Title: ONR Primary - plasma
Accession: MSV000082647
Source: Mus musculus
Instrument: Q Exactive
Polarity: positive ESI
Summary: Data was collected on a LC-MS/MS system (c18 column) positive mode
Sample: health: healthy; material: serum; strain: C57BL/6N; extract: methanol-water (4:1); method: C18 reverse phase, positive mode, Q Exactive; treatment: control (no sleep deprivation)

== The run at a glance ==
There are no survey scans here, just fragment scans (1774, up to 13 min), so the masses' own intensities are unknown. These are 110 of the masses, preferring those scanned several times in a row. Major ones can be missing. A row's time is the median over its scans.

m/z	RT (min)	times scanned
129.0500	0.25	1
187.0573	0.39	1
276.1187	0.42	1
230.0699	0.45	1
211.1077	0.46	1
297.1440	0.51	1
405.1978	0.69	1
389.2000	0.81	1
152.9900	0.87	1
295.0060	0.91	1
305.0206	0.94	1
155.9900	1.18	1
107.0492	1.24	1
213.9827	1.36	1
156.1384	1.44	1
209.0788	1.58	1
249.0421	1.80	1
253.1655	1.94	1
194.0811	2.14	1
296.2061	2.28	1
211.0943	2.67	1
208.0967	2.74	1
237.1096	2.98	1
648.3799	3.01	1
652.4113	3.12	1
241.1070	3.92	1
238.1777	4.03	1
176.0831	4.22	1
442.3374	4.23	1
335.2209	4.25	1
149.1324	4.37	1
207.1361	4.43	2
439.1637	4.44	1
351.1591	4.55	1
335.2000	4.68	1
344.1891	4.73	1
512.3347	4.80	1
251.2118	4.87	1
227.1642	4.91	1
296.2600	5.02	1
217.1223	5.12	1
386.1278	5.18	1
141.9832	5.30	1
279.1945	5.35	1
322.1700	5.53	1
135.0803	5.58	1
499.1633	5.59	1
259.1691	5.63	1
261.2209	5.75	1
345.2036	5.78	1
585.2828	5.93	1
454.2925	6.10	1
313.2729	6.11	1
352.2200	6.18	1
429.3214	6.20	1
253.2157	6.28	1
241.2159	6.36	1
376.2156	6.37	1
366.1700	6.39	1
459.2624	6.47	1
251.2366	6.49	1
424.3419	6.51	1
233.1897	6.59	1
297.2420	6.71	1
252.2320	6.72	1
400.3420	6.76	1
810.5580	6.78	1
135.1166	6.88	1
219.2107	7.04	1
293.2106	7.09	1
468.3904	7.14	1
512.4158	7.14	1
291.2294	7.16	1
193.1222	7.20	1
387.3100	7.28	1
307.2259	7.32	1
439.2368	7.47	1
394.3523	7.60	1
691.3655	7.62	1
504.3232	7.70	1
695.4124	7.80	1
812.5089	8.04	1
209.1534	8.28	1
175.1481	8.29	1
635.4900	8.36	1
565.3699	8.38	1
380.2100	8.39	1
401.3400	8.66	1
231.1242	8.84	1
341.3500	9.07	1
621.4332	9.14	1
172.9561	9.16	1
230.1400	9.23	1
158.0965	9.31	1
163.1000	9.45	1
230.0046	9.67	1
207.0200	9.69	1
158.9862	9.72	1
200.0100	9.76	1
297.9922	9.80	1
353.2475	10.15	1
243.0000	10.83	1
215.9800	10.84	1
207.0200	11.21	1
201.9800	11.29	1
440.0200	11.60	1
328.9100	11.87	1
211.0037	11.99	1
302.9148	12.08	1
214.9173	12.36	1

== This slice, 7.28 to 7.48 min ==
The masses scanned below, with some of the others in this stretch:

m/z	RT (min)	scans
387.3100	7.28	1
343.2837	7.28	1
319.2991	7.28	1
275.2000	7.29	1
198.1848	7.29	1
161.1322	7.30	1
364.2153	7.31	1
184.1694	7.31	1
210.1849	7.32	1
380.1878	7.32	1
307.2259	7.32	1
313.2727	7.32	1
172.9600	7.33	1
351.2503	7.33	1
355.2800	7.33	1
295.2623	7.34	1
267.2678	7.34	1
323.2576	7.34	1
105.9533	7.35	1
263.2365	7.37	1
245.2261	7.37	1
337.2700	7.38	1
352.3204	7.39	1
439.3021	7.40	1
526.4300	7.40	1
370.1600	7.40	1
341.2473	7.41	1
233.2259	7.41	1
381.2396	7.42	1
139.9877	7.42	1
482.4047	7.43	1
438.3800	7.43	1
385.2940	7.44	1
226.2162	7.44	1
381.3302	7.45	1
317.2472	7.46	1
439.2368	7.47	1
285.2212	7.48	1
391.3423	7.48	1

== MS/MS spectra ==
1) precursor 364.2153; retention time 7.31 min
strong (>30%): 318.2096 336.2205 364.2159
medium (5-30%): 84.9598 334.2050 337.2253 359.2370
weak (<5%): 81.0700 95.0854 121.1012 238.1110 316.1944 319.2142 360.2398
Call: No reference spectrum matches. Formula candidates: C17H34NO5S+ 0.67. If right, neutral C17H33NO5S, [M+H]+. Assuming C17H34NO5S+: fragment formulas: 336.2205 C16H34NO4S+, 334.2050 C16H32NO4S+, 318.2096 C16H32NO3S+. Neutral losses: CO to 336.2205, CH2O2 to 318.2096.

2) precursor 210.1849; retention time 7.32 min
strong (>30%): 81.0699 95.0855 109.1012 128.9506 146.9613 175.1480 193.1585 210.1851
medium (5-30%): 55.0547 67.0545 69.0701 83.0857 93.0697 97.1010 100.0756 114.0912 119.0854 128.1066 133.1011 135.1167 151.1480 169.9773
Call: Ion formula C13H24NO+; adduct and structure open.
Annotated peaks: 55.0547 C4H7+; 67.0545 C5H7+; 69.0701 C5H9+; 81.0699 C6H9+; 83.0857 C6H11+; 93.0697 C7H9+; 95.0855 C7H11+; 97.1010 C7H13+; 100.0756 C5H10NO+; 109.1012 C8H13+; 114.0912 C6H12NO+ loss of C7H12; 128.1066 C7H14NO+ loss of C6H10; 133.1011 C10H13+; 135.1167 C10H15+ loss of C3H9NO; 151.1480 C11H19+ loss of C2H5NO; 175.1480 C13H19+ loss of H2O + NH3; 193.1585 C13H21O+ loss of NH3; 210.1851 C13H24NO+ (precursor)

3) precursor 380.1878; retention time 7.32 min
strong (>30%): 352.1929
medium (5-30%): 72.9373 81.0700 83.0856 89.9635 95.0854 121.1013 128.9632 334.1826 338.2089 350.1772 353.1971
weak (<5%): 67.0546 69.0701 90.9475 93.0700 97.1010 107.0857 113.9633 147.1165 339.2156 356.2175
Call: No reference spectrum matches. Formula candidates: C20H30NO4S+ 0.47. Neutral losses: CO to 352.1929. By mass alone: 121.1013 C9H13+, 95.0854 C7H11+, 83.0856 C6H11+, 81.0700 C6H9+.

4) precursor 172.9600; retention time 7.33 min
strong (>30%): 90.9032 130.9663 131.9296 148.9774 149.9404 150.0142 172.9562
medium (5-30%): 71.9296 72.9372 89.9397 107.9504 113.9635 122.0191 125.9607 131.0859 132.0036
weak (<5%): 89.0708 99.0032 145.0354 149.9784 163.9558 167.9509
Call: Reads as inorganic or metal-containing ion.

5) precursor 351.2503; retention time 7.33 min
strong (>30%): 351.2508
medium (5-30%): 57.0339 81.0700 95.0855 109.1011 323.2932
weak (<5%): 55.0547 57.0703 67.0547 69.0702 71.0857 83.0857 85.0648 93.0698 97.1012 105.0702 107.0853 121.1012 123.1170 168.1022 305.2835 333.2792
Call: Ion formula probably C19H36NaO4+.
Annotated peaks: 55.0547 C4H7+; 57.0339 C3H5O+; 57.0703 C4H9+; 67.0547 C5H7+; 69.0702 C5H9+; 71.0857 C5H11+; 81.0700 C6H9+; 83.0857 C6H11+; 85.0648 C5H9O+; 93.0698 C7H9+; 95.0855 C7H11+; 97.1012 C7H13+; 105.0702 C8H9+; 107.0853 C8H11+; 109.1011 C8H13+; 121.1012 C9H13+; 123.1170 C9H15+; 351.2508 C19H36NaO4+ (precursor)

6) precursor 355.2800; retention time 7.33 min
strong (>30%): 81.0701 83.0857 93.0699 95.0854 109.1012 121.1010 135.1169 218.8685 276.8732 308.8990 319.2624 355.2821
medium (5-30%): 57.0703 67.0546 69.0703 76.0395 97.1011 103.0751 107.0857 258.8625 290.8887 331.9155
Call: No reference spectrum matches. No confident formula. By mass alone: 135.1169 C10H15+, 121.1010 C9H13+, 109.1012 C8H13+, 107.0857 C8H11+, 103.0751 C5H11O2+, 97.1011 C7H13+, 95.0854 C7H11+, 93.0699 C7H9+, 83.0857 C6H11+, 81.0701 C6H9+, 76.0395 C2H6NO2+, 69.0703 C5H9+, 67.0546 C5H7+, 57.0703 C4H9+.

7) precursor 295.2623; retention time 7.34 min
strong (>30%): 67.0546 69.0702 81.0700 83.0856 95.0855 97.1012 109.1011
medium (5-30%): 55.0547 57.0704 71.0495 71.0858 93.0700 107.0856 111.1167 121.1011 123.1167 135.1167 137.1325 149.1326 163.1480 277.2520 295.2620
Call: Ion formula C19H35O2+; adduct and structure open. Class: Fatty Acyls.
Annotated peaks: 55.0547 C4H7+; 57.0704 C4H9+; 67.0546 C5H7+; 69.0702 C5H9+; 71.0495 C4H7O+; 71.0858 C5H11+; 81.0700 C6H9+; 83.0856 C6H11+; 93.0700 C7H9+; 95.0855 C7H11+; 97.1012 C7H13+; 107.0856 C8H11+; 109.1011 C8H13+; 111.1167 C8H15+; 121.1011 C9H13+; 123.1167 C9H15+; 135.1167 C10H15+; 137.1325 C10H17+; 149.1326 C11H17+; 163.1480 C12H19+; 277.2520 C19H33O+ loss of H2O; 295.2620 C19H35O2+ (precursor)

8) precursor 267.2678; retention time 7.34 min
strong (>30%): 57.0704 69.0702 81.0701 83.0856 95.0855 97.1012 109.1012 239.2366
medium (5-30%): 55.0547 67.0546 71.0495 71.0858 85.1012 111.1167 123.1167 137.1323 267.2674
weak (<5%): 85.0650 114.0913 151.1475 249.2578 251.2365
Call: Ion formula C18H35O+; adduct and structure open. Class: Fatty Acyls.
Annotated peaks: 55.0547 C4H7+; 57.0704 C4H9+; 67.0546 C5H7+; 69.0702 C5H9+; 71.0495 C4H7O+; 71.0858 C5H11+; 81.0701 C6H9+; 83.0856 C6H11+; 85.0650 C5H9O+; 85.1012 C6H13+; 95.0855 C7H11+; 97.1012 C7H13+; 109.1012 C8H13+; 111.1167 C8H15+; 123.1167 C9H15+; 137.1323 C10H17+; 151.1475 C11H19+; 239.2366 C16H31O+ loss of C2H4; 249.2578 C18H33+ loss of H2O; 267.2674 C18H35O+ (precursor)

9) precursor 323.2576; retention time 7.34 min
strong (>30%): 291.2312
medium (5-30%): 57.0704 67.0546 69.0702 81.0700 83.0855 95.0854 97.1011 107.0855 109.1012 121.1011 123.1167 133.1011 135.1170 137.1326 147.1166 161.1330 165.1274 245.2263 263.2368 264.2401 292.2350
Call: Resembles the [M+H-H2O]+ spectrum of FA 18:1;O methyl ester (m/z 295.2632); the precursor differs by +CO. That gives C20H35O3+. The scaffold is a hypothesis.
Annotated peaks: 57.0704 C4H9+; 67.0546 C5H7+; 69.0702 C5H9+; 81.0700 C6H9+; 83.0855 C6H11+; 95.0854 C7H11+; 97.1011 C7H13+; 107.0855 C8H11+; 109.1012 C8H13+; 121.1011 C9H13+; 123.1167 C9H15+; 133.1011 C10H13+; 135.1170 C10H15+; 137.1326 C10H17+; 147.1166 C11H15+; 161.1330 C12H17+; 165.1274 C11H17O+; 245.2263 C18H29+ loss of C2H6O3; 263.2368 C18H31O+ loss of C2H4O2; 291.2312 C19H31O2+ loss of CH4O

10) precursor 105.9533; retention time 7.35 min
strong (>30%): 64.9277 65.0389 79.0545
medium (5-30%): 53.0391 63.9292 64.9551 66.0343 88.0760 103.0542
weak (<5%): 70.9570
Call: Reads as inorganic or metal-containing ion. A better scan would help confirm this.

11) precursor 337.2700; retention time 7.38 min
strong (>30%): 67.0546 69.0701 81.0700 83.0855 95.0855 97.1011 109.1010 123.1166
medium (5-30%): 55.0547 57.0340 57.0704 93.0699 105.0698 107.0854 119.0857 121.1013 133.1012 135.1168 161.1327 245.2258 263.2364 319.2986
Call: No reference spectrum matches. No confident formula. By mass alone: 135.1168 C10H15+, 133.1012 C10H13+, 123.1166 C9H15+, 121.1013 C9H13+, 119.0857 C9H11+, 109.1010 C8H13+, 107.0854 C8H11+, 105.0698 C8H9+, 97.1011 C7H13+, 95.0855 C7H11+, 93.0699 C7H9+, 83.0855 C6H11+, 81.0700 C6H9+, 69.0701 C5H9+, 67.0546 C5H7+, 57.0704 C4H9+, 57.0340 C3H5O+, 55.0547 C4H7+.

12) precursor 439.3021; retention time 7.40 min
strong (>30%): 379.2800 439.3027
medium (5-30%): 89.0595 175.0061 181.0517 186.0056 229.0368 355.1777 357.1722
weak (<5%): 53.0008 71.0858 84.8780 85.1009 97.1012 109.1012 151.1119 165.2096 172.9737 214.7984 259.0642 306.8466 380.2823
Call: Ion C23H44NaO6+, likely [M+Na]+ of C23H44O6; structure open.

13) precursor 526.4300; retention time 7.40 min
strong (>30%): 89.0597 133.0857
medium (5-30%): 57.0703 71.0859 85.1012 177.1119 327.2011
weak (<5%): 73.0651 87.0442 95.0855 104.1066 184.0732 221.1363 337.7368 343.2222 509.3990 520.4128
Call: Tentatively CCCCCCCCCCCCCOCCOCCOCCOCCOCCOCCOCCO or a related isomer (C27H56O8, [M+NH4]+). Class: Organooxygen compounds.
Annotated peaks: 57.0703 C4H9+; 71.0859 C5H11+; 85.1012 C6H13+; 327.2011 C14H31O8+

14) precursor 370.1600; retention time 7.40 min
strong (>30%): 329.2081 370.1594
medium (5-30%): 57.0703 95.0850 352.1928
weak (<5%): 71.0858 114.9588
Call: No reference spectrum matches. No confident formula. By mass alone: 95.0850 C7H11+, 57.0703 C4H9+.

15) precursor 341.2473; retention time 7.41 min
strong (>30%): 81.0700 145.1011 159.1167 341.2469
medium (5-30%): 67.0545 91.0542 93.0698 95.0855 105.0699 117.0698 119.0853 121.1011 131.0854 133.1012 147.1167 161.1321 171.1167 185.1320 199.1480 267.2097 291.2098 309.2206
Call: Ion formula C23H33O2+; adduct and structure open.
Annotated peaks: 67.0545 C5H7+; 81.0700 C6H9+; 91.0542 C7H7+; 93.0698 C7H9+; 95.0855 C7H11+; 105.0699 C8H9+; 117.0698 C9H9+; 119.0853 C9H11+; 121.1011 C9H13+; 131.0854 C10H11+; 133.1012 C10H13+; 145.1011 C11H13+; 147.1167 C11H15+; 159.1167 C12H15+; 161.1321 C12H17+; 171.1167 C13H15+; 185.1320 C14H17+; 199.1480 C15H19+; 267.2097 C20H27+ loss of C3H6O2; 291.2098 C22H27+; 309.2206 C22H29O+ loss of CH4O; 341.2469 C23H33O2+ (precursor)

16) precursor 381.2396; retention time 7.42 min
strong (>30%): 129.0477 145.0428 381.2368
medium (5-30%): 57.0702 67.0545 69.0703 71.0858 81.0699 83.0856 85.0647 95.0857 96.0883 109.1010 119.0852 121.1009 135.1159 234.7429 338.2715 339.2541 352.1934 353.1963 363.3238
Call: Ion formula probably C23H34NaO3+. This ion alone may not settle the call.

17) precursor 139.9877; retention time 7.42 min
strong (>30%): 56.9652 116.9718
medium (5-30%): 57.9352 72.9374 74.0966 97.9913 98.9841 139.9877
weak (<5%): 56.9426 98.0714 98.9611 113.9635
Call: Reads as inorganic or metal-containing ion.

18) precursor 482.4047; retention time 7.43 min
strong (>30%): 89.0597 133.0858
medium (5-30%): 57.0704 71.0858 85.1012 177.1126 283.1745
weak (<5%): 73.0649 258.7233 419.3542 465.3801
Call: Ion C25H56NO7+, likely [M+NH4]+ of C25H52O7; structure open. Class: Organooxygen compounds.
Possible structures for C25H52O7 [M+NH4]+ (probability): CCCCCCCCCCCCCOCCOCCOCCOCCOCCOCCO, p=28%; CCCCCCCCCCCC(C)OCCOCCOCCOCCOCCOCCO (in silico), p=6%; other, p=66%
Annotated peaks: 57.0704 C4H9+; 71.0858 C5H11+; 85.1012 C6H13+; 283.1745 C12H27O7+; 465.3801 C25H53O7+ loss of NH3

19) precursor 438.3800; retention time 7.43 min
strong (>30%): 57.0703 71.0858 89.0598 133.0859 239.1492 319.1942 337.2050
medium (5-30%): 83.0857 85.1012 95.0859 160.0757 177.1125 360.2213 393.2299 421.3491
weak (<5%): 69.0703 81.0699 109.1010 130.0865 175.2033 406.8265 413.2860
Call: Ion C23H52NO6+, likely [M+NH4]+ of C23H48O6; structure open. Class: Organooxygen compounds.
Possible structures for C23H48O6 [M+NH4]+ (probability): 2-[2-[2-[2-(2-tridecoxyethoxy)ethoxy]ethoxy]ethoxy]ethanol, CCCCCCCCCCCCCOCCOCCOCCOCCOCCO, p=14%; CCCCCCCCCCCC(C)OCCOCCOCCOCCOCCO (in silico), p=9%; CCCCCCCC(CCCCC)OCCOCCOCCOCCOCCO, p=3%; other, p=74%
Annotated peaks: 57.0703 C4H9+; 71.0858 C5H11+; 83.0857 C6H11+; 85.1012 C6H13+; 95.0859 C7H11+; 239.1492 C10H23O6+

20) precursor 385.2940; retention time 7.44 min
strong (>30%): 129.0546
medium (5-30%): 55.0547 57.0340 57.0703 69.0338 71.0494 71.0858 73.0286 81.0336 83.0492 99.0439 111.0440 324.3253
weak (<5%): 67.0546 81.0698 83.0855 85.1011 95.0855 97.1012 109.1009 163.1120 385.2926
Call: Tentatively Span 40, CCCCCCCCCCCCCCCC(=O)OCC(O)C1OCC(O)C1O or a related isomer (C22H42O6, [M+H-H2O]+). Class: Fatty Acyls.
Annotated peaks: 55.0547 C4H7+; 57.0340 C3H5O+; 57.0703 C4H9+; 69.0338 C4H5O+; 71.0494 C4H7O+; 71.0858 C5H11+; 73.0286 C3H5O2+; 81.0336 C5H5O+; 83.0492 C5H7O+; 99.0439 C5H7O2+; 111.0440 C6H7O2+; 129.0546 C6H9O3+; 385.2926 C22H41O5+ (precursor)

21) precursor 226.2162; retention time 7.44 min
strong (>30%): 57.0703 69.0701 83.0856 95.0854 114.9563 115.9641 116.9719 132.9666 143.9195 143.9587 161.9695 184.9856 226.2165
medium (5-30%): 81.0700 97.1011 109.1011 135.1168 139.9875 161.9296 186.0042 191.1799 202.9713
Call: Ion formula C14H28NO+; adduct and structure open. Some main peaks are unassigned, so the spectrum may be mixed.

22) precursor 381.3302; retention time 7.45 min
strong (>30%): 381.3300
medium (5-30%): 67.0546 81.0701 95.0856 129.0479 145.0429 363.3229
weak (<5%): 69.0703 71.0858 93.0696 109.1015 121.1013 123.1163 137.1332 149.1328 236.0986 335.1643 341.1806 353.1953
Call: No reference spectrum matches. No confident formula. By mass alone: 149.1328 C11H17+, 123.1163 C9H15+, 121.1013 C9H13+, 109.1015 C8H13+, 95.0856 C7H11+, 93.0696 C7H9+, 81.0701 C6H9+, 71.0858 C5H11+, 69.0703 C5H9+, 67.0546 C5H7+.

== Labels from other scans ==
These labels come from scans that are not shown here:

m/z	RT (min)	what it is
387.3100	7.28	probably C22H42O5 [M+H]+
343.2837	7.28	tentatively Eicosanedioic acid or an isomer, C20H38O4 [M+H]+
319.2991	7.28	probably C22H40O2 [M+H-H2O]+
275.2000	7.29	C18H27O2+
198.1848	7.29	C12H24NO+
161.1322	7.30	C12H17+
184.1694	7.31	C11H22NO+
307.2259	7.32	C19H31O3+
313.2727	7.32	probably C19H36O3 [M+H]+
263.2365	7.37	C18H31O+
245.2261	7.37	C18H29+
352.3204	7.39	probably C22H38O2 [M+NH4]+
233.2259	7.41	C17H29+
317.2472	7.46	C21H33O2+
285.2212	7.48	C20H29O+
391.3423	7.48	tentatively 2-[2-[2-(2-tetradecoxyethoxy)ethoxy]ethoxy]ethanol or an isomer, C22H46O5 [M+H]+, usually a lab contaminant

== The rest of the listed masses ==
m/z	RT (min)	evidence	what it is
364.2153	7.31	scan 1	not assigned
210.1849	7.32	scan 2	C13H24NO+
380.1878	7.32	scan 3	not assigned
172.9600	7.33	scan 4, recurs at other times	probably an inorganic or metal-containing ion (perhaps background, or a peak's tail)
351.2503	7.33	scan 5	tentatively C19H36NaO4+
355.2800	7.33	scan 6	not assigned
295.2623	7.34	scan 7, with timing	probably [M+H-H2O]+ of the molecule that gives 313.2727 (C19H36O3)
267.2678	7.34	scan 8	C18H35O+
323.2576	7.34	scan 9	C20H35O3+
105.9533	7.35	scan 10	probably an inorganic or metal-containing ion
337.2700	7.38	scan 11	not assigned
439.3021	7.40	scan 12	probably C23H44O6 [M+Na]+
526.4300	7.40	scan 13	tentatively CCCCCCCCCCCCCOCCOCCOCCOCCOCCOCCOCCO or an isomer, C27H56O8 [M+NH4]+, usually a lab contaminant
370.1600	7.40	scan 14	not assigned
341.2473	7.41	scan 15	C23H33O2+
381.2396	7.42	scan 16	tentatively C23H34NaO3+
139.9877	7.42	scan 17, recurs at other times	probably an inorganic or metal-containing ion (perhaps background, or a peak's tail)
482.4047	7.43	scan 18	probably C25H52O7 [M+NH4]+
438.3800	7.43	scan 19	probably C23H48O6 [M+NH4]+
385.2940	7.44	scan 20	tentatively Span 40 or an isomer, C22H42O6 [M+H-H2O]+, usually a lab contaminant
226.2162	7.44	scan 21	probably C14H28NO+ (the spectrum may be mixed)
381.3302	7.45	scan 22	not assigned
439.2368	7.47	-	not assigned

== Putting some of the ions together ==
- At 7.32 min, 2 masses probably come from one molecule, C19H36O3: 313.2727 [M+H]+ and 295.2623 [M+H-H2O]+.